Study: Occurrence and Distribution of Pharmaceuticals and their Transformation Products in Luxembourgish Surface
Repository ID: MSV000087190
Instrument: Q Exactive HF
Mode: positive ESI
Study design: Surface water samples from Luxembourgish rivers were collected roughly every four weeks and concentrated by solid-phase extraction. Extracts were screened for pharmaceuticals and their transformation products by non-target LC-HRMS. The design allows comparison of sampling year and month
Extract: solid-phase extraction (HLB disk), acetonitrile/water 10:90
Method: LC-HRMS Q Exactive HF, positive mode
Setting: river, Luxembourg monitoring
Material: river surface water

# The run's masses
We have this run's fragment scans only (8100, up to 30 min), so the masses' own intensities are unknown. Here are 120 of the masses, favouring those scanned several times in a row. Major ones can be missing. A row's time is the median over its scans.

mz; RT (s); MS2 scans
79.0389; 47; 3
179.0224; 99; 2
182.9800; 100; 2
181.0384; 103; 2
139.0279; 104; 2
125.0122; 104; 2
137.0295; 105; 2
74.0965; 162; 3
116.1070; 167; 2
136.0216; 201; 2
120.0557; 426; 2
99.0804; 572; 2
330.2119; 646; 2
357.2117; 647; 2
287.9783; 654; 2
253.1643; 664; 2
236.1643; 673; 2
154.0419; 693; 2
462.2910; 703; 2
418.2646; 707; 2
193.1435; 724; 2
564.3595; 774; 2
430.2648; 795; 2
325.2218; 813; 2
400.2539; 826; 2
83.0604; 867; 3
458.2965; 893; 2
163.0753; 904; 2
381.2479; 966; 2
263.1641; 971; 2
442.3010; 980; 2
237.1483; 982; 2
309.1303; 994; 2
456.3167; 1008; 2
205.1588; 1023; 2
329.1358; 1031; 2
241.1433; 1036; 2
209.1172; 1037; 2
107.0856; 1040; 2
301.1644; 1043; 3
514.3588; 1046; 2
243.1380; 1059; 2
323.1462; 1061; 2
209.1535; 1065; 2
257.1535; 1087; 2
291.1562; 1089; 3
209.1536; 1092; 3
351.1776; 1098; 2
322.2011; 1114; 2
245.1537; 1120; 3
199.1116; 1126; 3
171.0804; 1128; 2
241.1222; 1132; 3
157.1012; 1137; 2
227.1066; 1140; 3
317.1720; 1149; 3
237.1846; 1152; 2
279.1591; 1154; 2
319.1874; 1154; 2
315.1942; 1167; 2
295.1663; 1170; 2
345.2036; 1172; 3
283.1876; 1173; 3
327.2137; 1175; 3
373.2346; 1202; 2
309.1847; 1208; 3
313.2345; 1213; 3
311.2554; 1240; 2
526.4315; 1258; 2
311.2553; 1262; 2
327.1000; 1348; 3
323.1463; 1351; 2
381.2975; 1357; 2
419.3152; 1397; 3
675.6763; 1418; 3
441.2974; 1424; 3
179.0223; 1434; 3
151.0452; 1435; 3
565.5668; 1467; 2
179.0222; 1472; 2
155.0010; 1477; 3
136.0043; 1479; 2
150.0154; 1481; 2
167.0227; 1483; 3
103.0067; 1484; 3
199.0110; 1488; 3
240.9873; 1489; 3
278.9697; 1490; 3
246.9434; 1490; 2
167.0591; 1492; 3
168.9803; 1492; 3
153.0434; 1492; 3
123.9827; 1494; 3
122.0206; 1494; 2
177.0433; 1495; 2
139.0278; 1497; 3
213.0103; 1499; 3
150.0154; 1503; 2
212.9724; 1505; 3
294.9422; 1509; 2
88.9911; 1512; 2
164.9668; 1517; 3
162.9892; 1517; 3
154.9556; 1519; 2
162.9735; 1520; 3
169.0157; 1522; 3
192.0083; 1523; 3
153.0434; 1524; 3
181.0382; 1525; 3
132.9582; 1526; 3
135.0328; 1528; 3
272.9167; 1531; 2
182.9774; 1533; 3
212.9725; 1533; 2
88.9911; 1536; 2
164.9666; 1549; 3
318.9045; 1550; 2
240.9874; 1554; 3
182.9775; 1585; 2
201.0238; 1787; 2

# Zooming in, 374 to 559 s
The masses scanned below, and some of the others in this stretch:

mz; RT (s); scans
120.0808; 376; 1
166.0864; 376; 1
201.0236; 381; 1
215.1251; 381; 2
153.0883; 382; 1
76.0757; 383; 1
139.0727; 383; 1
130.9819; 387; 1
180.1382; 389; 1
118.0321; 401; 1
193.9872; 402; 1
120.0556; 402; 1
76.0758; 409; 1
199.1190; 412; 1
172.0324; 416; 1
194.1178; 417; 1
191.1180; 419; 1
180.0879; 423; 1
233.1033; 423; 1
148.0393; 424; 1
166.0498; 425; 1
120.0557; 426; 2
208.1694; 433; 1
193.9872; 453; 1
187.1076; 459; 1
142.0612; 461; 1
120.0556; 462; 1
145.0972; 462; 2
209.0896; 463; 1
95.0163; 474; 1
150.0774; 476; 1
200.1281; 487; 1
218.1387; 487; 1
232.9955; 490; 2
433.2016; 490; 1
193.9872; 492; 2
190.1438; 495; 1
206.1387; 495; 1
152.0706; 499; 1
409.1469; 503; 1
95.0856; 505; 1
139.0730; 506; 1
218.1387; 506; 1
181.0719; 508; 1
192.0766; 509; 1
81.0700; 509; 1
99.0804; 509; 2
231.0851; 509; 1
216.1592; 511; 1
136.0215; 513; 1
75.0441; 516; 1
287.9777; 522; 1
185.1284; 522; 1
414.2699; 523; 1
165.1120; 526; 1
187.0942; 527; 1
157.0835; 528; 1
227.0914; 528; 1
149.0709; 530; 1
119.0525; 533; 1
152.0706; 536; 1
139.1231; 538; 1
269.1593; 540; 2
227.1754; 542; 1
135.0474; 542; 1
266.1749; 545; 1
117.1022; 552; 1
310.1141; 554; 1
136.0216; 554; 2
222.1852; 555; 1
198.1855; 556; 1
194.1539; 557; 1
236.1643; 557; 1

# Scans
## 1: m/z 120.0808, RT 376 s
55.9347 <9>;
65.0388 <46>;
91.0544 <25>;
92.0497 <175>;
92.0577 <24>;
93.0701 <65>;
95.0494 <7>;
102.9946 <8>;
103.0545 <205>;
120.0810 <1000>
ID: Ion formula C8H10N+; adduct and structure open. Class: Organonitrogen compounds. May be an in-source fragment.
Assigned peaks: m/z 120.0810 C8H10N+ (precursor); m/z 103.0545 C8H7+ loss of NH3; m/z 93.0701 C7H9+ loss of HCN; m/z 92.0497 C6H6N+ loss of C2H4; m/z 91.0544 C7H7+ loss of CH3N; m/z 65.0388 C5H5+ loss of C3H5N

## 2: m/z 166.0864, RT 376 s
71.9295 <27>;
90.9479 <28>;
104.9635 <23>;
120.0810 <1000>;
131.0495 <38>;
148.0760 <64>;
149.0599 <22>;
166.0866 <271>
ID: Best structure, with high confidence: Phenylalanine, NC(Cc1ccccc1)C(=O)O (C9H11NO2, [M+H]+). Class: Carboxylic acids and derivatives.
Assigned peaks: m/z 166.0866 C9H12NO2+ (precursor); m/z 148.0760 C9H10NO+ loss of H2O; m/z 120.0810 C8H10N+ phenylalanine immonium
Possible structures for C9H11NO2 [M+H]+ (probability): Phenylalanine, NC(Cc1ccccc1)C(=O)O (91%); other (9%)

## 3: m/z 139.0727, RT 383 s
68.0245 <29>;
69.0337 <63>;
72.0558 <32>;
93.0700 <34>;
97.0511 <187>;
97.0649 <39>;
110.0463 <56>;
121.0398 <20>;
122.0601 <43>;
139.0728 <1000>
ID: Ion formula C4H7N6+; adduct and structure open. May be an in-source fragment.

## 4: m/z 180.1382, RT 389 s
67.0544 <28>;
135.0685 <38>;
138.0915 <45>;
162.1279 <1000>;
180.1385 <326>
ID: Ion formula C11H18NO+; adduct and structure open.
Assigned peaks: m/z 180.1385 C11H18NO+ (precursor); m/z 162.1279 C11H16N+ loss of H2O; m/z 138.0915 C8H12NO+ loss of C3H6

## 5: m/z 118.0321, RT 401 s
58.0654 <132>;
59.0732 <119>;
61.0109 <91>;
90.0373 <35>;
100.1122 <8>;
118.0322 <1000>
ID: Likely formula C4H7NOS ([M+H]+, ion C4H8NOS+).
Assigned peaks: m/z 118.0322 C4H8NOS+ (precursor); m/z 90.0373 C3H8NS+ loss of CO; m/z 61.0109 C2H5S+ loss of C2H3NO; m/z 58.0654 C3H8N+ loss of COS
Possible structures for C4H7NOS [M+H]+ (probability): azetidine-1-carbothioic S-acid, O=C(S)N1CCC1 (10%); cyclopropylcarbamothioic S-acid, O=C(S)NC1CC1 (5%); 3-methyl-1,3-thiazolidin-2-one, CN1CCSC1=O (4%); other (81%)

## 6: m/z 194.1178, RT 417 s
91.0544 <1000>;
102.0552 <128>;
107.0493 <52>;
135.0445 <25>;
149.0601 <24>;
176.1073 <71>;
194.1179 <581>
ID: Ion formula C11H16NO2+; adduct and structure open.
Assigned peaks: m/z 194.1179 C11H16NO2+ (precursor); m/z 176.1073 C11H14NO+ loss of H2O; m/z 107.0493 C7H7O+ loss of C4H9NO; m/z 102.0552 C4H8NO2+ loss of C7H8; m/z 91.0544 C7H7+

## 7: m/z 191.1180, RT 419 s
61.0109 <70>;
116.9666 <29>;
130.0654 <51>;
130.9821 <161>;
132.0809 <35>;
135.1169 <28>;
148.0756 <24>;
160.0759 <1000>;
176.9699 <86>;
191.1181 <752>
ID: Likely formula C11H14N2O ([M+H]+, ion C11H15N2O+).
Assigned peaks: m/z 191.1181 C11H15N2O+ (precursor); m/z 160.0759 C10H10NO+ loss of CH5N; m/z 130.0654 C9H8N+ loss of C2H7NO
Possible structures for C11H14N2O [M+H]+ (probability): N-Methylserotonin, CNCCc1c[nH]c2ccc(O)cc12 (21%); alline, CN1CCC2(O)c3ccccc3NC12 (5%); other (74%)

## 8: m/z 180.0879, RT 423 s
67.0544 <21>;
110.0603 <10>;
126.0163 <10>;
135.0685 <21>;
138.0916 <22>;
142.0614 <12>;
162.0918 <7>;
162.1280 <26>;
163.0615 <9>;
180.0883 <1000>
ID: Tentative composition C7H10N5O+.

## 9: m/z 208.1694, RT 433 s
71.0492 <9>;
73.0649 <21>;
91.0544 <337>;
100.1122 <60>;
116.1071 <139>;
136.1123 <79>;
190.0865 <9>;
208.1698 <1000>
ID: Ion formula C13H22NO+; adduct and structure open. Class: Benzene and substituted derivatives.
Assigned peaks: m/z 208.1698 C13H22NO+ (precursor); m/z 136.1123 C9H14N+ loss of C4H8O; m/z 116.1071 C6H14NO+ loss of C7H8; m/z 100.1122 C6H14N+; m/z 91.0544 C7H7+; m/z 73.0649 C4H9O+
Possible structures for C13H22NO [M]+ (probability): C[N+](C)(CCCCO)Cc1ccccc1 (in silico) (14%); CCC(O)C[N+](C)(C)Cc1ccccc1 (in silico) (8%); other (78%)

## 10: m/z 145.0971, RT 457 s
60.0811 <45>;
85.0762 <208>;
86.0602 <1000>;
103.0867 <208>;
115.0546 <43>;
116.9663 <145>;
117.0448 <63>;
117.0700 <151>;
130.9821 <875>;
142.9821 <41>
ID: Likely formula C6H12N2O2 ([M+H]+, ion C6H13N2O2+). Class: Carboxylic acids and derivatives.
Assigned peaks: m/z 103.0867 C4H11N2O+ loss of C2H2O; m/z 86.0602 C4H8NO+ loss of C2H5NO; m/z 85.0762 C4H9N2+ loss of C2H4O2; m/z 60.0811 C3H10N+ loss of C3H3NO2
Possible structures for C6H12N2O2 [M+H]+ (probability): N,N'-Diacetylethylenediamine, CC(=O)NCCNC(C)=O (38%); other (62%)

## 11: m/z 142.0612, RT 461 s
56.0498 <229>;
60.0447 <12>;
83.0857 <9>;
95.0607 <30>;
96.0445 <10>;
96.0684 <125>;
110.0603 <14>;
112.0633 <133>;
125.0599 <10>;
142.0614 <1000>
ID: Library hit: dimetridazole; C5H7N3O2; [M+H]+; Cc1ncc([N+](=O)[O-])n1C. (Azoles).
Assigned peaks: m/z 142.0614 C5H8N3O2+ (precursor); m/z 56.0498 C3H6N+ loss of C2H2N2O2

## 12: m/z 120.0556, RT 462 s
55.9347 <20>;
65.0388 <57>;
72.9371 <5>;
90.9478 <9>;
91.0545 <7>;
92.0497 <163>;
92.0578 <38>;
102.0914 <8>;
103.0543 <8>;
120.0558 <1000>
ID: [M+H]+ of C6H5N3; best candidate, uncertain: Benzotriazole, c1ccc2n[nH]nc2c1.

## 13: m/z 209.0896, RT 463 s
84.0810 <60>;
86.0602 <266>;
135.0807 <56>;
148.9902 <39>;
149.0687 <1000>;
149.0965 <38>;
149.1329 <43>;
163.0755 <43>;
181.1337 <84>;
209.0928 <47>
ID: Tentative composition C8H14N2NaO3+.
Assigned peaks: m/z 149.0687 C6H10N2NaO+ loss of C2H4O2; m/z 86.0602 C4H8NO+; m/z 84.0810 C5H10N+
Possible structures for C8H14N2O3 [M+Na]+ (probability): N-[2-(diacetylamino)ethyl]acetamide, CC(=O)NCCN(C(C)=O)C(C)=O (30%); other (70%)

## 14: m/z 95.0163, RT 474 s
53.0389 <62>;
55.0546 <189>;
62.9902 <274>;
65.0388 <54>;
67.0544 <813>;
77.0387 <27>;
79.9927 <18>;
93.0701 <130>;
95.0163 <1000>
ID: Likely formula C2H6O2S ([M+H]+, ion C2H7O2S+).

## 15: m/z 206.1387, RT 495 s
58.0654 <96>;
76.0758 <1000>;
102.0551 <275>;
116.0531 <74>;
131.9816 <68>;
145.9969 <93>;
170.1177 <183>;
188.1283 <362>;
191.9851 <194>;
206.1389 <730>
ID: Tentative: Dexpanthenol (C9H19NO4, [M+H]+), CC(C)(CO)C(O)C(=O)NCCCO, or a close isomer. (Lipids and lipid-like molecules / Fatty Acyls).
Assigned peaks: m/z 206.1389 C9H20NO4+ (precursor); m/z 188.1283 C9H18NO3+ loss of H2O; m/z 170.1177 C9H16NO2+ loss of 2 H2O; m/z 102.0551 C4H8NO2+; m/z 76.0758 C3H10NO+; m/z 58.0654 C3H8N+

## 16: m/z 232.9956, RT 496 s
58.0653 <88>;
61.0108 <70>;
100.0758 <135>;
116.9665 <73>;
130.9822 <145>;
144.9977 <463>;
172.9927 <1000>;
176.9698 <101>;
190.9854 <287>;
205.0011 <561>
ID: Losses from the precursor: CO to 205.0011, C2H2O to 190.9854. No formula scored well. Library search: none.

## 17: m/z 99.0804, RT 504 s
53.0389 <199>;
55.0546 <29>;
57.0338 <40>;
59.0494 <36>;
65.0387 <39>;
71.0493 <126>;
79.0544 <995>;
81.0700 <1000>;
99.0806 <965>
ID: Likely formula C6H10O ([M+H]+, ion C6H11O+).
Assigned peaks: m/z 99.0806 C6H11O+ (precursor); m/z 81.0700 C6H9+ loss of H2O; m/z 71.0493 C4H7O+ loss of C2H4; m/z 57.0338 C3H5O+ loss of C3H6; m/z 53.0389 C4H5+ loss of C2H6O
Possible structures for C6H10O [M+H]+ (probability): Cyclohexanone, O=C1CCCCC1 (12%); 3-methylcyclopentanone, CC1CCC(=O)C1 (8%); 4-hexen-3-one, CC=CC(=O)CC (7%); other (73%)

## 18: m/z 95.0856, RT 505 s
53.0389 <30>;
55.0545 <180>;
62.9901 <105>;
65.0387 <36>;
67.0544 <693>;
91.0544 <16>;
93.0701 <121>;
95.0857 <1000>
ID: Ion formula C7H11+; adduct and structure open.
Assigned peaks: m/z 95.0857 C7H11+ (precursor); m/z 67.0544 C5H7+ loss of C2H4; m/z 65.0387 C5H5+ loss of C2H6; m/z 55.0545 C4H7+ loss of C3H4; m/z 53.0389 C4H5+ loss of C3H6

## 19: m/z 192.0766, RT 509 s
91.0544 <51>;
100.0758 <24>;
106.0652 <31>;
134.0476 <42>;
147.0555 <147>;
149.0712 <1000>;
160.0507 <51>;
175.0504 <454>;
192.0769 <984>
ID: Likely formula C9H9N3O2 ([M+H]+, ion C9H10N3O2+).
Assigned peaks: m/z 192.0769 C9H10N3O2+ (precursor); m/z 175.0504 C9H7N2O2+ loss of NH3; m/z 160.0507 C8H6N3O+ loss of CH4O; m/z 149.0712 C8H9N2O+ loss of HNCO; m/z 147.0555 C8H7N2O+ loss of CH3NO; m/z 91.0544 C7H7+

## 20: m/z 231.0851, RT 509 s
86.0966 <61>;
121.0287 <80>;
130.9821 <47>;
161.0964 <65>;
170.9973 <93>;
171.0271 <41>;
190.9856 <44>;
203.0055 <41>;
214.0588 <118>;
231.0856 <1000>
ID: Tentative composition C9H12N4NaO2+.

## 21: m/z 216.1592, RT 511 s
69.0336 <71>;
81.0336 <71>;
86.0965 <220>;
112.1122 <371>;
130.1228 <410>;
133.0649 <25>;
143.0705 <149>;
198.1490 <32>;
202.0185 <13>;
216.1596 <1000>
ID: Likely formula C11H21NO3 ([M+H]+, ion C11H22NO3+).
Assigned peaks: m/z 216.1596 C11H22NO3+ (precursor); m/z 198.1490 C11H20NO2+ loss of H2O; m/z 143.0705 C7H11O3+ loss of C4H11N; m/z 130.1228 C7H16NO+ loss of C4H6O2; m/z 112.1122 C7H14N+; m/z 86.0965 C5H12N+; m/z 81.0336 C5H5O+; m/z 69.0336 C4H5O+
Possible structures for C11H21NO3 [M+H]+ (probability): [3-(butylamino)-2-hydroxypropyl] 2-methylprop-2-enoate, C=C(C)C(=O)OCC(O)CNCCCC (14%); [3-(diethylamino)-2-hydroxypropyl] 2-methylprop-2-enoate, C=C(C)C(=O)OCC(O)CN(CC)CC (4%); other (82%)

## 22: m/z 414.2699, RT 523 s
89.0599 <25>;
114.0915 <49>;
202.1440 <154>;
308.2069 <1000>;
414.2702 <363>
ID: Ion formula C18H40NO9+; adduct and structure open. Class: Benzene and substituted derivatives.
Assigned peaks: m/z 414.2702 C18H40NO9+ (precursor); m/z 308.2069 C14H30NO6+; m/z 202.1440 C10H20NO3+; m/z 114.0915 C6H12NO+

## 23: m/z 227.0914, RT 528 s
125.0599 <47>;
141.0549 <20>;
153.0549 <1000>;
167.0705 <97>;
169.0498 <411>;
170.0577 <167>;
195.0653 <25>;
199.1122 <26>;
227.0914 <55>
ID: [M+H]+ of C11H14O5; best candidate, uncertain: 2,6-dimethoxy-1-acetonylquinol, COC1=CC(=O)C=C(OC)C1(O)CC(C)=O.
Assigned peaks: m/z 227.0914 C11H15O5+ (precursor); m/z 170.0577 C8H10O4+•; m/z 169.0498 C8H9O4+ loss of C3H6O; m/z 167.0705 C9H11O3+ loss of C2H4O2; m/z 153.0549 C8H9O3+ loss of C3H6O2; m/z 125.0599 C7H9O2+
Possible structures for C11H14O5 [M+H]+ (probability): 2,6-dimethoxy-1-acetonylquinol, COC1=CC(=O)C=C(OC)C1(O)CC(C)=O (66%); (2'-oxodelitpyrone A, CCC(=O)C(O)c1c(OC)cc(=O)oc1C (5%); COC1=C2C(=O)C(C)COC2(C)OC(O)=C1 (3%); other (26%)

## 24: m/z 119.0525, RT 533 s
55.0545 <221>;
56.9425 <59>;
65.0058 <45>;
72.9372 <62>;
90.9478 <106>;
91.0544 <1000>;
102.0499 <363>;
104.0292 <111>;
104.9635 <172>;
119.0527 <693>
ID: Likely formula C5H10OS ([M+H]+, ion C5H11OS+).

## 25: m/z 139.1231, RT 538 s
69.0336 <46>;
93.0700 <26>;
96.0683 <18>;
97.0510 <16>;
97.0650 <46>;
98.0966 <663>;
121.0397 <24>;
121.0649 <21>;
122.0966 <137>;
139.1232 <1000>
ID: Ion formula C8H15N2+; adduct and structure open.
Assigned peaks: m/z 139.1232 C8H15N2+ (precursor); m/z 122.0966 C8H12N+ loss of NH3; m/z 98.0966 C6H12N+ loss of C2H3N

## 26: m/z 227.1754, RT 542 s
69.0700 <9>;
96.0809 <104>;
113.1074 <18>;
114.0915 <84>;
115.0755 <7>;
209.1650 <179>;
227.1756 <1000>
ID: Ion formula C12H23N2O2+; adduct and structure open.
Assigned peaks: m/z 227.1756 C12H23N2O2+ (precursor); m/z 209.1650 C12H21N2O+ loss of H2O; m/z 115.0755 C6H11O2+; m/z 114.0915 C6H12NO+; m/z 113.1074 C6H13N2+; m/z 96.0809 C6H10N+; m/z 69.0700 C5H9+

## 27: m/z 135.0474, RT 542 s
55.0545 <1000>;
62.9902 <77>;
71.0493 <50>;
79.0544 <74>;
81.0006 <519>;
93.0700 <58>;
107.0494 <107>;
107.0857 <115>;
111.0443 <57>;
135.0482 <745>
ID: Tentative formulas, best first: C5H11O2S+, score 0.65. Top candidate: [M+H]+ of C5H10O2S. Assuming C5H11O2S+: peaks explained: 81.0006 CH5O2S+, 71.0493 C4H7O+, 62.9902 CH3OS+, 55.0545 C4H7+. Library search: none.

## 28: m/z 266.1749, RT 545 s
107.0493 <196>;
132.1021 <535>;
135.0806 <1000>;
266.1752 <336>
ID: Ion formula C15H24NO3+; adduct and structure open.
Assigned peaks: m/z 266.1752 C15H24NO3+ (precursor); m/z 135.0806 C9H11O+; m/z 132.1021 C6H14NO2+; m/z 107.0493 C7H7O+

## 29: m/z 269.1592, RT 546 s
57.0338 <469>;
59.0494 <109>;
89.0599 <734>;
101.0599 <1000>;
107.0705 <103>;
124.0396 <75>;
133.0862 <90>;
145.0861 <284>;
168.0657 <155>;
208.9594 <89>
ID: Likely formula C11H24O7 ([M+H]+, ion C11H25O7+).
Assigned peaks: m/z 145.0861 C7H13O3+; m/z 133.0862 C6H13O3+; m/z 107.0705 C4H11O3+; m/z 101.0599 C5H9O2+; m/z 89.0599 C4H9O2+; m/z 59.0494 C3H7O+; m/z 57.0338 C3H5O+
Possible structures for C11H24O7 [M+H]+ (probability): 1,3-bis[2-(2-hydroxyethoxy)ethoxy]propan-2-ol, OCCOCCOCC(O)COCCOCCO (20%); OCCOCCOCC(CO)OCCOCCO (in silico) (4%); other (76%)

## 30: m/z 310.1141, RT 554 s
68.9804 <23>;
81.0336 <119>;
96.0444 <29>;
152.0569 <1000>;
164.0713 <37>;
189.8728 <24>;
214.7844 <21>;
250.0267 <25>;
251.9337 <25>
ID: Likely formula C12H15N5O5 ([M+H]+, ion C12H16N5O5+).
Assigned peaks: m/z 152.0569 C5H6N5O+; m/z 81.0336 C5H5O+

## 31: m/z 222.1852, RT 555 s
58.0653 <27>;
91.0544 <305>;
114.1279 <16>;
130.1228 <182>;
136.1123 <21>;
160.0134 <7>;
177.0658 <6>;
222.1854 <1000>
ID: Likely formula C14H24NO ([M]+, ion C14H24NO+). Class: Benzene and substituted derivatives.
Assigned peaks: m/z 222.1854 C14H24NO+ (precursor); m/z 136.1123 C9H14N+ loss of C5H10O; m/z 130.1228 C7H16NO+ loss of C7H8; m/z 114.1279 C7H16N+; m/z 91.0544 C7H7+; m/z 58.0653 C3H8N+
Possible structures for C14H24NO [M]+ (probability): C[N+](C)(CCCCCO)Cc1ccccc1 (in silico) (19%); other (81%)

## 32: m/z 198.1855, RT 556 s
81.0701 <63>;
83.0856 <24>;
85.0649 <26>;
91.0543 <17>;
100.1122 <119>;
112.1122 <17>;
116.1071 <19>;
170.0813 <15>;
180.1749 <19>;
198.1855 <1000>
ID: Likely formula C12H23NO ([M+H]+, ion C12H24NO+).
Assigned peaks: m/z 198.1855 C12H24NO+ (precursor); m/z 180.1749 C12H22N+ loss of H2O; m/z 116.1071 C6H14NO+ loss of C6H10; m/z 112.1122 C7H14N+ loss of C5H10O; m/z 100.1122 C6H14N+ loss of C6H10O; m/z 91.0543 C7H7+; m/z 85.0649 C5H9O+; m/z 83.0856 C6H11+; m/z 81.0701 C6H9+

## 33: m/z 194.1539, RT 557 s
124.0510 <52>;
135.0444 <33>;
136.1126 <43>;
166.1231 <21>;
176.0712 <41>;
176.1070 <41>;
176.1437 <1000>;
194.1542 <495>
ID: Likely formula C12H19NO ([M+H]+, ion C12H20NO+).
Assigned peaks: m/z 194.1542 C12H20NO+ (precursor); m/z 176.1437 C12H18N+ loss of H2O; m/z 136.1126 C9H14N+ loss of C3H6O
Possible structures for C12H19NO [M+H]+ (probability): Etafedrine, CCN(C)C(C)C(O)c1ccccc1 (29%); 2-(methylamino)-1-(4-propan-2-ylphenyl)ethanol, CNCC(O)c1ccc(C(C)C)cc1 (6%); 2-(butylamino)-1-phenylethanol, CCCCNCC(O)c1ccccc1 (3%); other (62%)

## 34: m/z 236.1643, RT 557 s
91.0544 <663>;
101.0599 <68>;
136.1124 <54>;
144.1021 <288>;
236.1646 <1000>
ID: Likely formula C14H22NO2 ([M]+, ion C14H22NO2+).
Assigned peaks: m/z 236.1646 C14H22NO2+ (precursor); m/z 144.1021 C7H14NO2+ loss of C7H8; m/z 136.1124 C9H14N+; m/z 101.0599 C5H9O2+; m/z 91.0544 C7H7+
Possible structures for C14H22NO2 [M]+ (probability): C[N+](C)(CCCCC(=O)O)Cc1ccccc1 (in silico) (17%); other (83%)

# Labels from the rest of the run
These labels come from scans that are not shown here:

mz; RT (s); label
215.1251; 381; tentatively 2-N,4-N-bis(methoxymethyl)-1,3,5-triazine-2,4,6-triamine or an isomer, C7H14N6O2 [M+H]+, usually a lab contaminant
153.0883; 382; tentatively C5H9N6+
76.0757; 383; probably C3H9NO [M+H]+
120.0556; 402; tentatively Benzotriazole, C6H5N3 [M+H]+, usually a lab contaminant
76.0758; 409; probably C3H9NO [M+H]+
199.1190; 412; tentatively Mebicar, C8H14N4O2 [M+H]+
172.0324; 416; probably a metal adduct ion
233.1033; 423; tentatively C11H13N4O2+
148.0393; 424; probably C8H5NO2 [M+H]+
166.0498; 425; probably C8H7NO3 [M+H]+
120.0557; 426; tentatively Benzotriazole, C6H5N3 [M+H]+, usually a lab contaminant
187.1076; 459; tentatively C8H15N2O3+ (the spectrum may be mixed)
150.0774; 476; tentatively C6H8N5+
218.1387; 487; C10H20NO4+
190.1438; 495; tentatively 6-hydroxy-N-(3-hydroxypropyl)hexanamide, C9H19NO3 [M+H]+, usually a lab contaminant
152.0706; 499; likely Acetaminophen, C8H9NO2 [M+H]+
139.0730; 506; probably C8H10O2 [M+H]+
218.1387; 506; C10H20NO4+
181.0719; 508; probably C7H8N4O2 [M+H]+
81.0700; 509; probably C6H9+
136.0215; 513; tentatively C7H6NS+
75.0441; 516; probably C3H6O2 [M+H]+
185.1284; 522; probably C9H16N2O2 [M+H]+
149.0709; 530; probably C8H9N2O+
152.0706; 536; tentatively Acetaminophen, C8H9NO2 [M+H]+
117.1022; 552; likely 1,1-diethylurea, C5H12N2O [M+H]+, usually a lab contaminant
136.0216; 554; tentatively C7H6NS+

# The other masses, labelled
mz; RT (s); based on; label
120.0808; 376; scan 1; C8H10N+
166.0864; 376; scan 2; Phenylalanine, C9H11NO2 [M+H]+
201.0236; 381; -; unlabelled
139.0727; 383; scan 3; probably C4H7N6+
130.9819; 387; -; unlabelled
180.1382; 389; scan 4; C11H18NO+
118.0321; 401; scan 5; probably C4H7NOS [M+H]+
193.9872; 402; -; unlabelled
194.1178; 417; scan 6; C11H16NO2+
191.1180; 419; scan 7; probably C11H14N2O [M+H]+
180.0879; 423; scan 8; tentatively C7H10N5O+
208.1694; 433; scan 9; C13H22NO+
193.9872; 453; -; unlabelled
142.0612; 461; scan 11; putatively dimetridazole, C5H7N3O2 [M+H]+
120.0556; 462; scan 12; tentatively Benzotriazole, C6H5N3 [M+H]+, usually a lab contaminant
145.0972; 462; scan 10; probably C6H12N2O2 [M+H]+
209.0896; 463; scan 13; tentatively C8H14N2NaO3+
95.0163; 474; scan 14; probably C2H6O2S [M+H]+
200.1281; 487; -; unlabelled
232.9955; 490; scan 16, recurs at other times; unlabelled (perhaps background, or a peak's tail)
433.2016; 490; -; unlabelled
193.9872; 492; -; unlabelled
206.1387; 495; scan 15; tentatively Dexpanthenol or an isomer, C9H19NO4 [M+H]+
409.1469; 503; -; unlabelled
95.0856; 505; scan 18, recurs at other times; C7H11+ (perhaps background, or a peak's tail)
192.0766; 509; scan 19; probably C9H9N3O2 [M+H]+
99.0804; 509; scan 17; probably C6H10O [M+H]+
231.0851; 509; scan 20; tentatively C9H12N4NaO2+
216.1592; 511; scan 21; probably C11H21NO3 [M+H]+
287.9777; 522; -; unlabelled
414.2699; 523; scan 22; C18H40NO9+
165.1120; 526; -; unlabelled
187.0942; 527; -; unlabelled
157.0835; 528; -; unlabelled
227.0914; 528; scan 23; tentatively 2,6-dimethoxy-1-acetonylquinol, C11H14O5 [M+H]+
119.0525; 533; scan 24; probably C5H10OS [M+H]+
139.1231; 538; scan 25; C8H15N2+
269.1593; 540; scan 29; probably C11H24O7 [M+H]+
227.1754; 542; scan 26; C12H23N2O2+
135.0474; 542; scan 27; unlabelled
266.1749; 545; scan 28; C15H24NO3+
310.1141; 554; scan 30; probably C12H15N5O5 [M+H]+
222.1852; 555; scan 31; probably C14H24NO [M]+
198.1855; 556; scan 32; probably C12H23NO [M+H]+
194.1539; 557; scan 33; probably C12H19NO [M+H]+
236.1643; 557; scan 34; probably C14H22NO2 [M]+